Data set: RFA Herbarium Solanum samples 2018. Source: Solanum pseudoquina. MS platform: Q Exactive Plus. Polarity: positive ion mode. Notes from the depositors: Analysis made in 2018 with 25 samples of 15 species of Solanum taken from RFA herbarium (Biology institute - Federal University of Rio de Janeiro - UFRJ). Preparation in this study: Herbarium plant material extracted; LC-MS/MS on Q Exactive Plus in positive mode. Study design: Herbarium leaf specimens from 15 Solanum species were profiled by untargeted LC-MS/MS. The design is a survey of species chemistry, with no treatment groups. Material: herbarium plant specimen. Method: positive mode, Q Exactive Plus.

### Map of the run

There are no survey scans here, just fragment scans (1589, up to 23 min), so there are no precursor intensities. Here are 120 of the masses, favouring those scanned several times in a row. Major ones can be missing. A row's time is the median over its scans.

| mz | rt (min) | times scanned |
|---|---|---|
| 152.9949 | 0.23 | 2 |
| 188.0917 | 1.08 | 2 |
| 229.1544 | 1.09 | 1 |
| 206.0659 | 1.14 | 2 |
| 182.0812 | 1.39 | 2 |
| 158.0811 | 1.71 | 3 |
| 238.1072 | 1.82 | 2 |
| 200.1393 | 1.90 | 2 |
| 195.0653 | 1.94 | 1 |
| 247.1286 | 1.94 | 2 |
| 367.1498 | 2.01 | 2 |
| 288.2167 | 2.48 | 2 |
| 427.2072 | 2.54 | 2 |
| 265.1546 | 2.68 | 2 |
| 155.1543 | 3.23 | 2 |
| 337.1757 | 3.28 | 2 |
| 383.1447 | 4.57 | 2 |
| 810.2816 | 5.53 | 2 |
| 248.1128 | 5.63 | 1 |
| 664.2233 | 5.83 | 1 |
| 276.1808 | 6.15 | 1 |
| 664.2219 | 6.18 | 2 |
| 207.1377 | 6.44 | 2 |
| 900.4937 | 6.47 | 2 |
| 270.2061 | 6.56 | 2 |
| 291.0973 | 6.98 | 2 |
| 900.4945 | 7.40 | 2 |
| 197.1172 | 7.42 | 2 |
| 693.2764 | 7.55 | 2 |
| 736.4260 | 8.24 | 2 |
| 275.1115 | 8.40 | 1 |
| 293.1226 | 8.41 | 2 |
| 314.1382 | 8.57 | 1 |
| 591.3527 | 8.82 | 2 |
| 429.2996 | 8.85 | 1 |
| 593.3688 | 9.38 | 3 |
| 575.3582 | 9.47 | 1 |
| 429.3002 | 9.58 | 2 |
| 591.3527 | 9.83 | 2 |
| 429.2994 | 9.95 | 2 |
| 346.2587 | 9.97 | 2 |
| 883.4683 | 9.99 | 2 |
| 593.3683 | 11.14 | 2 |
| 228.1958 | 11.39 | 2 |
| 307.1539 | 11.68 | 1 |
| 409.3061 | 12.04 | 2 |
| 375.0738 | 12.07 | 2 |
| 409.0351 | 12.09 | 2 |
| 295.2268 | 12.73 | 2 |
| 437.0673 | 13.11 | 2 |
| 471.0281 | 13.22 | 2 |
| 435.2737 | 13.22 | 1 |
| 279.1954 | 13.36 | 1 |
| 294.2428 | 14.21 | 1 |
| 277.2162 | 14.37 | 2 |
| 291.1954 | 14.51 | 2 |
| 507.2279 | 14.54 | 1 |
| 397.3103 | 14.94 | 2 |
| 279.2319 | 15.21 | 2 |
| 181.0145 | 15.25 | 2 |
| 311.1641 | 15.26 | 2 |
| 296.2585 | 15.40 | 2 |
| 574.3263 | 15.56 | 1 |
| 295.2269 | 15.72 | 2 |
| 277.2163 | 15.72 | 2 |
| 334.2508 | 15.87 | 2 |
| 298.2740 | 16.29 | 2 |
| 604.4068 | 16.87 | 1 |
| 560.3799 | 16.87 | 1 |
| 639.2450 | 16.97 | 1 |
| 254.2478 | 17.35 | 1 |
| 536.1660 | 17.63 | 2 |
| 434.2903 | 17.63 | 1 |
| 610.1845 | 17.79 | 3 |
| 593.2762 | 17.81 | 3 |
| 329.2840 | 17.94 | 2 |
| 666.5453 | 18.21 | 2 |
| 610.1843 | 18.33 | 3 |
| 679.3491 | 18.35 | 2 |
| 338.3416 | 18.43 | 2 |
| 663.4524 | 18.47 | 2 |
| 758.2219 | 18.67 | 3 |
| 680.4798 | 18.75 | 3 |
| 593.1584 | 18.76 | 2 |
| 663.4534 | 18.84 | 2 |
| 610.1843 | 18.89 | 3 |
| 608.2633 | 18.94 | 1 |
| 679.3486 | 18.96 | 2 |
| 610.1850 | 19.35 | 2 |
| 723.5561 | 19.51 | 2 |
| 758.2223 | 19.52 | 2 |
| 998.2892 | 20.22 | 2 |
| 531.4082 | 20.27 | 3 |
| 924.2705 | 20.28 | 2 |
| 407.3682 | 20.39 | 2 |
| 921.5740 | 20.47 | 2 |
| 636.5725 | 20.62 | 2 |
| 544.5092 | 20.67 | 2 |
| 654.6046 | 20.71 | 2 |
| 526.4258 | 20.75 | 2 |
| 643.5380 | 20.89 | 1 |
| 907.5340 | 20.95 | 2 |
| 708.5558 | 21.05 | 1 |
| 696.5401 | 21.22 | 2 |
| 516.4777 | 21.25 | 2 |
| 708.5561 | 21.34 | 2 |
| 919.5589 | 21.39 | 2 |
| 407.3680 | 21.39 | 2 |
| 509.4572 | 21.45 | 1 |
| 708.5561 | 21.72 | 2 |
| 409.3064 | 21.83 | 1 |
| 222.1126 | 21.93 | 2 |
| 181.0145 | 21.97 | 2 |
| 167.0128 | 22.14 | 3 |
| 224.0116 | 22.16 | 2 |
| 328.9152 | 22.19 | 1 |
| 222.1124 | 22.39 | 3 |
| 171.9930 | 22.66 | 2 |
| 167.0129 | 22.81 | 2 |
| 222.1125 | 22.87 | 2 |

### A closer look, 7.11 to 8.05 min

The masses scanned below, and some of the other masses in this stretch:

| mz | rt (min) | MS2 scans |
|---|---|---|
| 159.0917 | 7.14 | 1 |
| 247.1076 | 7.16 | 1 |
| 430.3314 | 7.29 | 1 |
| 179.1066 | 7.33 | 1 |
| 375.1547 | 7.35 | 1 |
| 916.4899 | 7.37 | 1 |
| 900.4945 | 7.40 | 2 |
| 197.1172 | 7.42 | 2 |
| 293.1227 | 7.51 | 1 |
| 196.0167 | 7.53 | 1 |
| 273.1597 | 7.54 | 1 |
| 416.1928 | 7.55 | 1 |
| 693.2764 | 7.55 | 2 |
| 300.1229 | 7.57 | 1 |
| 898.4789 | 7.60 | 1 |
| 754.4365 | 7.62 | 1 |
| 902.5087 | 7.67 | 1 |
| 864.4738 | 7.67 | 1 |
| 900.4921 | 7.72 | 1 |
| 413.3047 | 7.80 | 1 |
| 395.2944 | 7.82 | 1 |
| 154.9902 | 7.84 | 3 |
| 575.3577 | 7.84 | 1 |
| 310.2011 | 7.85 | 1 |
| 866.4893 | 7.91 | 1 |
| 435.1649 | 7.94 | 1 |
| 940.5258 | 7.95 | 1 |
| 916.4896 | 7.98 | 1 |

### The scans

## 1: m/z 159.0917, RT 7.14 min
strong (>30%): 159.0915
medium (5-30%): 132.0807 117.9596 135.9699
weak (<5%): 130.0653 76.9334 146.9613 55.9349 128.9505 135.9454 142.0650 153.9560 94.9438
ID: Ion formula probably C10H11N2+. This spectrum alone may not be enough to confirm it.

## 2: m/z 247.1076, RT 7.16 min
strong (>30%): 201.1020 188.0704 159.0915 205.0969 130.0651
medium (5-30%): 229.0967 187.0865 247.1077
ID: [M+H]+, C13H14N2O3, CC(O)=NC(Cc1c[nH]c2ccccc12)C(=O)O, N-Acetyltryptophan [level 2]. Belongs to Organic acids and derivatives > Carboxylic acids and derivatives.
Assigned peaks:
- 130.0651 C9H8N+ indolylmethyl (quinolinium)
- 159.0915 C10H11N2+ tryptophan immonium
- 187.0865 C11H11N2O+ loss of C2H4O2
- 188.0704 C11H10NO2+ loss of C2H5NO
- 201.1020 C12H13N2O+ loss of CH2O2
- 205.0969 C11H13N2O2+ loss of C2H2O
- 229.0967 C13H13N2O2+ loss of H2O
- 247.1077 precursor

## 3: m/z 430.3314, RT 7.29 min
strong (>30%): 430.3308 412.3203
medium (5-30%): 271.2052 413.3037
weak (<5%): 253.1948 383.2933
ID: Ion formula C27H44NO3+; adduct and structure open. Class: Steroids and steroid derivatives.
Assigned peaks:
- 253.1948 C19H25+
- 271.2052 C19H27O+
- 412.3203 C27H42NO2+ loss of H2O
- 430.3308 precursor

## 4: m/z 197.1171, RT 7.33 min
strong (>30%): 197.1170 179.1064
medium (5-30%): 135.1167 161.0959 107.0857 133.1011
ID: C11H16O3, seen as [M+H]+. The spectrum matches Loliolide, CC1(C)CC(O)CC2(C)OC(=O)C=C12 (MSI level 2). Belongs to Organoheterocyclic compounds > Benzofurans.
Assigned peaks:
- 107.0857 C8H11+ loss of C3H6O3
- 133.1011 C10H13+ loss of CH2O2 + H2O
- 135.1167 C10H15+ loss of CH2O3
- 161.0959 C11H13O+ loss of 2 H2O
- 179.1064 C11H15O2+ loss of H2O
- 197.1170 precursor

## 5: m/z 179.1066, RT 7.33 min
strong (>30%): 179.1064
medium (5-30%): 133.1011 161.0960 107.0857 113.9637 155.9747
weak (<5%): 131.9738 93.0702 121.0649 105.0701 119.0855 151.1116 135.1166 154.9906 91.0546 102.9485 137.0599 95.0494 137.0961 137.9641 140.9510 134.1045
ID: Ion formula C11H15O2+; adduct and structure open.
Assigned peaks:
- 91.0546 C7H7+ loss of C4H8O2
- 93.0702 C7H9+ loss of C4H6O2
- 95.0494 C6H7O+ loss of C5H8O
- 105.0701 C8H9+ loss of C3H6O2
- 107.0857 C8H11+ loss of C3H4O2
- 119.0855 C9H11+ loss of C2H4O2
- 121.0649 C8H9O+ loss of C3H6O
- 133.1011 C10H13+ loss of CH2O2
- 135.1166 C10H15+ loss of CO2
- 137.0599 C8H9O2+ loss of C3H6
- 137.0961 C9H13O+ loss of C2H2O
- 151.1116 C10H15O+ loss of CO
- 161.0960 C11H13O+ loss of H2O
- 179.1064 precursor

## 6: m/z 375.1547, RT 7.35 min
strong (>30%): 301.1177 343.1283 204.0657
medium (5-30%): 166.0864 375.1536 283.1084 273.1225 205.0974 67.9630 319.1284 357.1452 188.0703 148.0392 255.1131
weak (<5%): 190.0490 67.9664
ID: C19H23N2O6+; most likely C19H22N2O6 as [M+H]+. No structure assigned.
Assigned peaks:
- 148.0392 C8H6NO2+
- 166.0864 C9H12NO2+
- 188.0703 C11H10NO2+
- 190.0490 C10H8NO3+
- 204.0657 C11H10NO3+
- 205.0974 C11H13N2O2+
- 255.1131 C15H15N2O2+
- 273.1225 C15H17N2O3+
- 283.1084 C16H15N2O3+ loss of C3H8O3
- 301.1177 C16H17N2O4+ loss of C3H6O2
- 319.1284 C16H19N2O5+ loss of C3H4O
- 343.1283 C18H19N2O5+ loss of CH4O
- 357.1452 C19H21N2O5+ loss of H2O
- 375.1536 precursor

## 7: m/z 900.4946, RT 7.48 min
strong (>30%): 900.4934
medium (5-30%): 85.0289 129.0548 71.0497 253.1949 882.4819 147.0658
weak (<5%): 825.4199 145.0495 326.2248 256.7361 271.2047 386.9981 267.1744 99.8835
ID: Ion formula C45H74NO17+; adduct and structure open. Class: Steroids and steroid derivatives.
Assigned peaks:
- 71.0497 C4H7O+
- 85.0289 C4H5O2+
- 129.0548 C6H9O3+
- 145.0495 C6H9O4+
- 147.0658 C6H11O4+
- 253.1949 C19H25+
- 267.1744 C19H23O+
- 326.2248 C22H30O2+•
- 900.4934 precursor

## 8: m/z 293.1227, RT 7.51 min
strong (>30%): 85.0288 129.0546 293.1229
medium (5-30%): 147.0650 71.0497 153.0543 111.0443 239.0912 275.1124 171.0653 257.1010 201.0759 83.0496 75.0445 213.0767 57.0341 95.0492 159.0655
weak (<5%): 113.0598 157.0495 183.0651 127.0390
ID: Ion formula C12H21O8+; adduct and structure open.
Assigned peaks:
- 57.0341 C3H5O+
- 71.0497 C4H7O+
- 75.0445 C3H7O2+
- 83.0496 C5H7O+
- 85.0288 C4H5O2+
- 95.0492 C6H7O+
- 111.0443 C6H7O2+
- 113.0598 C6H9O2+
- 127.0390 C6H7O3+
- 129.0546 C6H9O3+
- 147.0650 C6H11O4+
- 153.0543 C8H9O3+
- 157.0495 C7H9O4+
- 159.0655 C7H11O4+
- 171.0653 C8H11O4+
- 183.0651 C9H11O4+
- 201.0759 C9H13O5+ loss of C3H8O3
- 213.0767 C10H13O5+
- 239.0912 C12H15O5+ loss of 3 H2O
- 275.1124 C12H19O7+ loss of H2O
- 293.1229 precursor

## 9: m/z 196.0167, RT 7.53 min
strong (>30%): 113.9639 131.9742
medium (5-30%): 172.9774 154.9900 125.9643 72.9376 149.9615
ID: Likely inorganic or metal-containing ion.

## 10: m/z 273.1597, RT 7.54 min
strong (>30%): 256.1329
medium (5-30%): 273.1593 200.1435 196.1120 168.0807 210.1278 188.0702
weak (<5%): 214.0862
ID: C16H21N2O2+; most likely C16H20N2O2 as [M+H]+. No structure assigned.
Assigned peaks:
- 168.0807 C12H10N+
- 188.0702 C11H10NO2+ loss of C5H11N
- 196.1120 C14H14N+ loss of C2H7NO2
- 200.1435 C14H18N+ loss of C2H3NO2
- 210.1278 C15H16N+ loss of CH5NO2
- 214.0862 C13H12NO2+ loss of C3H9N
- 256.1329 C16H18NO2+ loss of NH3
- 273.1593 precursor
Ranked candidates for C16H20N2O2 [M+H]+:
- CCCCC1NC(C(=O)O)Cc2c1[nH]c1ccccc21 46%
- CC(C)CC1NC(C(=O)O)Cc2c1[nH]c1ccccc21 16%
- something else 38%

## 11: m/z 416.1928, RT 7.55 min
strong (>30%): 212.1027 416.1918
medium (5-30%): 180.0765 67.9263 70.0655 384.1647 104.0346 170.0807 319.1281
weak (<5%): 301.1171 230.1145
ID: Ion formula probably C20H26N5O5+.
Assigned peaks:
- 70.0655 C4H8N+
- 104.0346 C3H6NO3+
- 170.0807 C8H12NO3+
- 180.0765 C8H10N3O2+
- 212.1027 C9H14N3O3+
- 319.1281 C16H19N2O5+ loss of C4H7N3
- 416.1918 precursor

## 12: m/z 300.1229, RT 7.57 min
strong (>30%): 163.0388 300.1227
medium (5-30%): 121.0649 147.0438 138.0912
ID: Ion formula C17H18NO4+; adduct and structure open. Class: Cinnamic acids and derivatives.
Assigned peaks:
- 121.0649 C8H9O+
- 138.0912 C8H12NO+
- 147.0438 C9H7O2+
- 163.0388 C9H7O3+
- 300.1227 precursor

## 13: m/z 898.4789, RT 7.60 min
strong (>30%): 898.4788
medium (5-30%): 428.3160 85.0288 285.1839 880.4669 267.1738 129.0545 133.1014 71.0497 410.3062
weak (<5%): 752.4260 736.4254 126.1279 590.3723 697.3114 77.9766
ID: C45H72NO17+; most likely C45H71NO17 as [M+H]+. No structure assigned. Class: Steroids and steroid derivatives.
Assigned peaks:
- 71.0497 C4H7O+
- 85.0288 C4H5O2+
- 126.1279 C8H16N+
- 129.0545 C6H9O3+
- 133.1014 C10H13+
- 267.1738 C19H23O+
- 410.3062 C27H40NO2+
- 428.3160 C27H42NO3+
- 736.4254 C39H62NO12+
- 880.4669 C45H70NO16+ loss of H2O
- 898.4788 precursor
Ranked candidates for C45H71NO17 [M+H]+:
- CC1CCC2(NC1)OC1CC3C4C(=O)C=C5CC(OC6OC(CO)C(O)C(OC7OC(CO)C(O)C(O)C7O)C6OC6OC(C)C(O)C(O)C6O)CCC5(C)C4CCC3(C)C1C2C (in silico) 15%
- something else 85%

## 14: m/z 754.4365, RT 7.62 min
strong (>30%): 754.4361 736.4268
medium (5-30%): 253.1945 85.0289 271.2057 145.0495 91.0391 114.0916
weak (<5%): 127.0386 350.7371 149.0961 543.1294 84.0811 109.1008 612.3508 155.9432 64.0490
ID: Ion formula probably C39H64NO13+.
Assigned peaks:
- 84.0811 C5H10N+
- 85.0289 C4H5O2+
- 91.0391 C3H7O3+
- 109.1008 C8H13+
- 114.0916 C6H12NO+
- 127.0386 C6H7O3+
- 145.0495 C6H9O4+
- 149.0961 C10H13O+
- 253.1945 C19H25+
- 271.2057 C19H27O+
- 736.4268 C39H62NO12+ loss of H2O
- 754.4361 precursor

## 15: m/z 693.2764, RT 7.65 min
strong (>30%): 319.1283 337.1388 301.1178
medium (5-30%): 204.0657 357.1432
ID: Ion formula probably C35H41N4O11+. Class: Tetrapyrroles and derivatives.
Assigned peaks:
- 204.0657 C11H10NO3+
- 301.1178 C16H17N2O4+
- 319.1283 C16H19N2O5+
- 337.1388 C16H21N2O6+

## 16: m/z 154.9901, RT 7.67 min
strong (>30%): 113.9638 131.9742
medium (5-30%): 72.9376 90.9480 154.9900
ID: Likely inorganic or metal-containing ion.

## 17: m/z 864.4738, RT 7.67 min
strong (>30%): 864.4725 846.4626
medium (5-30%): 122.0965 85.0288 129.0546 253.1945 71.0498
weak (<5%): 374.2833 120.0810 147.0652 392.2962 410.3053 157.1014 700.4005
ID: Ion formula probably C45H70NO15+.
Assigned peaks:
- 71.0498 C4H7O+
- 85.0288 C4H5O2+
- 120.0810 C8H10N+
- 122.0965 C8H12N+
- 129.0546 C6H9O3+
- 147.0652 C6H11O4+
- 157.1014 C12H13+
- 253.1945 C19H25+
- 374.2833 C27H36N+
- 410.3053 C27H40NO2+
- 846.4626 C45H68NO14+ loss of H2O
- 864.4725 precursor

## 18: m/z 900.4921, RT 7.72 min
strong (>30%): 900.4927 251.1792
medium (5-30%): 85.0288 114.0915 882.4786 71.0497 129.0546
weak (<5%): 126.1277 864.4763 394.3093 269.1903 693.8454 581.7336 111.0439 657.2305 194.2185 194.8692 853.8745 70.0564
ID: Ion formula probably C45H74NO17+. A better scan would help confirm this.
Assigned peaks:
- 71.0497 C4H7O+
- 85.0288 C4H5O2+
- 111.0439 C6H7O2+
- 114.0915 C6H12NO+
- 126.1277 C8H16N+
- 129.0546 C6H9O3+
- 251.1792 C19H23+
- 269.1903 C19H25O+
- 864.4763 C45H70NO15+ loss of 2 H2O
- 900.4927 precursor

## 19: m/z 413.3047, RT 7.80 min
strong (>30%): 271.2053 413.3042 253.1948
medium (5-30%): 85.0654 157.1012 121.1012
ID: Ion formula C27H41O3+; adduct and structure open. Class: Steroids and steroid derivatives.
Assigned peaks:
- 85.0654 C5H9O+
- 121.1012 C9H13+
- 157.1012 C12H13+
- 253.1948 C19H25+
- 271.2053 C19H27O+
- 413.3042 precursor

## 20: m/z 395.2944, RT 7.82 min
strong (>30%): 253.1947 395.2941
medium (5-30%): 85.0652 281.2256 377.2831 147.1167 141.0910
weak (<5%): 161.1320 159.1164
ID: Ion formula C27H39O2+; adduct and structure open. Class: Steroids and steroid derivatives.
Assigned peaks:
- 85.0652 C5H9O+
- 141.0910 C8H13O2+
- 147.1167 C11H15+
- 159.1164 C12H15+
- 161.1320 C12H17+
- 253.1947 C19H25+
- 281.2256 C21H29+
- 377.2831 C27H37O+ loss of H2O
- 395.2941 precursor

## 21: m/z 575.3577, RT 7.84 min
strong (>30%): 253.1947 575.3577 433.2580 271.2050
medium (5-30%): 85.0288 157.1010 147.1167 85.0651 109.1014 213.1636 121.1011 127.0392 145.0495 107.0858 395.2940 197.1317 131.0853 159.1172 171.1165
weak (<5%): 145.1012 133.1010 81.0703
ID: [M+H]+ of C33H50O8; a weak lead is C=C1CCC2(OC1)OC1CC3C4CC=C5CC(OC6OC(CO)C(O)C(O)C6O)CCC5(C)C4CCC3(C)C1C2C or something close to it.
Assigned peaks:
- 81.0703 C6H9+
- 85.0288 C4H5O2+
- 85.0651 C5H9O+
- 107.0858 C8H11+
- 109.1014 C8H13+
- 121.1011 C9H13+
- 127.0392 C6H7O3+
- 131.0853 C10H11+
- 133.1010 C10H13+
- 145.0495 C6H9O4+
- 145.1012 C11H13+
- 147.1167 C11H15+
- 157.1010 C12H13+
- 159.1172 C12H15+
- 171.1165 C13H15+
- 197.1317 C15H17+
- 213.1636 C16H21+
- 253.1947 C19H25+
- 271.2050 C19H27O+
- 395.2940 C27H39O2+
- 433.2580 C25H37O6+
- 575.3577 precursor
Ranked candidates for C33H50O8 [M+H]+:
- C=C1CCC2(OC1)OC1CC3C4CC=C5CC(OC6OC(CO)C(O)C(O)C6O)CCC5(C)C4CCC3(C)C1C2C 18%
- something else 82%

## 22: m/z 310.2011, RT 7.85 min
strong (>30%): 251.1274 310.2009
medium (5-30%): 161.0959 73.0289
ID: C17H28NO4+; most likely C17H28NO4 as [M]+. No structure assigned.
Assigned peaks:
- 73.0289 C3H5O2+
- 161.0959 C11H13O+
- 251.1274 C14H19O4+ loss of C3H9N
- 310.2009 precursor

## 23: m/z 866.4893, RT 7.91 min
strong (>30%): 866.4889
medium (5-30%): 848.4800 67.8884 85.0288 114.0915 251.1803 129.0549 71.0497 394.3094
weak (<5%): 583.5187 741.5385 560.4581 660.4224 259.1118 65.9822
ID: Ion formula probably C45H72NO15+.
Assigned peaks:
- 71.0497 C4H7O+
- 85.0288 C4H5O2+
- 114.0915 C6H12NO+
- 129.0549 C6H9O3+
- 251.1803 C19H23+
- 259.1118 C19H15O+
- 394.3094 C27H40NO+
- 560.4581 C39H60O2+•
- 660.4224 C38H60O9+•
- 848.4800 C45H70NO14+ loss of H2O
- 866.4889 precursor

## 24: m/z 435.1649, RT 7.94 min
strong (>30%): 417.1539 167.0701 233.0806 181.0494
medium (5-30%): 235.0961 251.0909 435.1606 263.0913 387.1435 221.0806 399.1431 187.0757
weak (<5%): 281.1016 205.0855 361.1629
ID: [M+H]+ of C22H26O9; a weak lead is Ciwujiatone, COc1cc(C(=O)C2COC(c3cc(OC)c(O)c(OC)c3)C2CO)cc(OC)c1O or something close to it. Class: Furanoid lignans.
Assigned peaks:
- 167.0701 C9H11O3+
- 181.0494 C9H9O4+
- 187.0757 C12H11O2+
- 205.0855 C12H13O3+
- 221.0806 C12H13O4+
- 233.0806 C13H13O4+
- 235.0961 C13H15O4+
- 251.0909 C13H15O5+
- 263.0913 C14H15O5+
- 281.1016 C14H17O6+
- 387.1435 C21H23O7+ loss of CH4O2
- 399.1431 C22H23O7+ loss of 2 H2O
- 417.1539 C22H25O8+ loss of H2O
- 435.1606 precursor
Ranked candidates for C22H26O9 [M+H]+:
- Ciwujiatone, COc1cc(C(=O)C2COC(c3cc(OC)c(O)c(OC)c3)C2CO)cc(OC)c1O 38%
- COc1cc(C2OCC3C2COC3(O)c2cc(OC)c(O)c(OC)c2)cc(OC)c1O (in silico) 3%
- something else 59%

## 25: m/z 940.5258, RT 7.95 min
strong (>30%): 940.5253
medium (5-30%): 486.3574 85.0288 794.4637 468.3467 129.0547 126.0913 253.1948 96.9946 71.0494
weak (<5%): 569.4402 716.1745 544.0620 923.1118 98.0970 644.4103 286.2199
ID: Ion formula probably C48H78NO17+.
Assigned peaks:
- 71.0494 C4H7O+
- 85.0288 C4H5O2+
- 98.0970 C6H12N+
- 126.0913 C7H12NO+
- 129.0547 C6H9O3+
- 253.1948 C19H25+
- 468.3467 C30H46NO3+
- 486.3574 C30H48NO4+
- 569.4402 C33H61O7+
- 794.4637 C39H70O16+•
- 940.5253 precursor

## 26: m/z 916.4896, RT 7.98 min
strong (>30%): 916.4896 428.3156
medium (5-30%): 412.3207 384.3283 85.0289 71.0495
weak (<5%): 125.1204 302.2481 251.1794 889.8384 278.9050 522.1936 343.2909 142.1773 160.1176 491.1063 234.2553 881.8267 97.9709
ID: Low-mass fragments fit 85.0289 C4H5O2+, 71.0495 C4H7O+. Formula: undetermined. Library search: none.

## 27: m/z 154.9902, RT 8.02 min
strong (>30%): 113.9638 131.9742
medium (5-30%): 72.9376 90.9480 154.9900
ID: Likely inorganic or metal-containing ion.

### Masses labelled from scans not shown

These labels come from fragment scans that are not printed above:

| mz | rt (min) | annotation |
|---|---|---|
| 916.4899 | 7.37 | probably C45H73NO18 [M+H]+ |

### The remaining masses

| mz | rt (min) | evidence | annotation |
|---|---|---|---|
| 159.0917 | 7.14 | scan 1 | tentatively C10H11N2+ |
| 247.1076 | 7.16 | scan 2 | putatively N-Acetyltryptophan, C13H14N2O3 [M+H]+ |
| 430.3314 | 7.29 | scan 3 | C27H44NO3+ |
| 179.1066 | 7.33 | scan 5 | C11H15O2+ |
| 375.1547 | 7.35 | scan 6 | probably C19H22N2O6 [M+H]+ |
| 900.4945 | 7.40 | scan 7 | C45H74NO17+ |
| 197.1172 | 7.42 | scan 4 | putatively Loliolide, C11H16O3 [M+H]+ |
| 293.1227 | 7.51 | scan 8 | C12H21O8+ |
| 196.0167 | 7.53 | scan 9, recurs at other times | probably an inorganic or metal-containing ion (perhaps background, or a peak's tail) |
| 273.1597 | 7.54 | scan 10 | probably C16H20N2O2 [M+H]+ |
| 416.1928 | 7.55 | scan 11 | tentatively C20H26N5O5+ |
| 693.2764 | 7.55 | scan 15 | tentatively C35H41N4O11+ |
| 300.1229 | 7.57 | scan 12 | C17H18NO4+ |
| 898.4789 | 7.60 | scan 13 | probably C45H71NO17 [M+H]+ |
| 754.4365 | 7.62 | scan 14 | tentatively C39H64NO13+ |
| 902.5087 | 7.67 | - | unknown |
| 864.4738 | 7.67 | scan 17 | tentatively C45H70NO15+ |
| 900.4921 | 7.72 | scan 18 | tentatively C45H74NO17+ |
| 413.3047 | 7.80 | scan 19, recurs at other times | C27H41O3+ (perhaps background, or a peak's tail) |
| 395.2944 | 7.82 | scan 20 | C27H39O2+ |
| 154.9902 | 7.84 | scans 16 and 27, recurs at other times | probably an inorganic or metal-containing ion (perhaps background, or a peak's tail) |
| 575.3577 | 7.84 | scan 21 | tentatively C=C1CCC2(OC1)OC1CC3C4CC=C5CC(OC6OC(CO)C(O)C(O)C6O)CCC5(C)C4CCC3(C)C1C2C or an isomer, C33H50O8 [M+H]+ |
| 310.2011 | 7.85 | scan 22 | probably C17H28NO4 [M]+ |
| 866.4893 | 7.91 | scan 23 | tentatively C45H72NO15+ |
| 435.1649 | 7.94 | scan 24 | tentatively Ciwujiatone or an isomer, C22H26O9 [M+H]+ |
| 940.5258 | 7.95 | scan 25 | tentatively C48H78NO17+ |
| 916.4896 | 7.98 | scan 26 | unknown |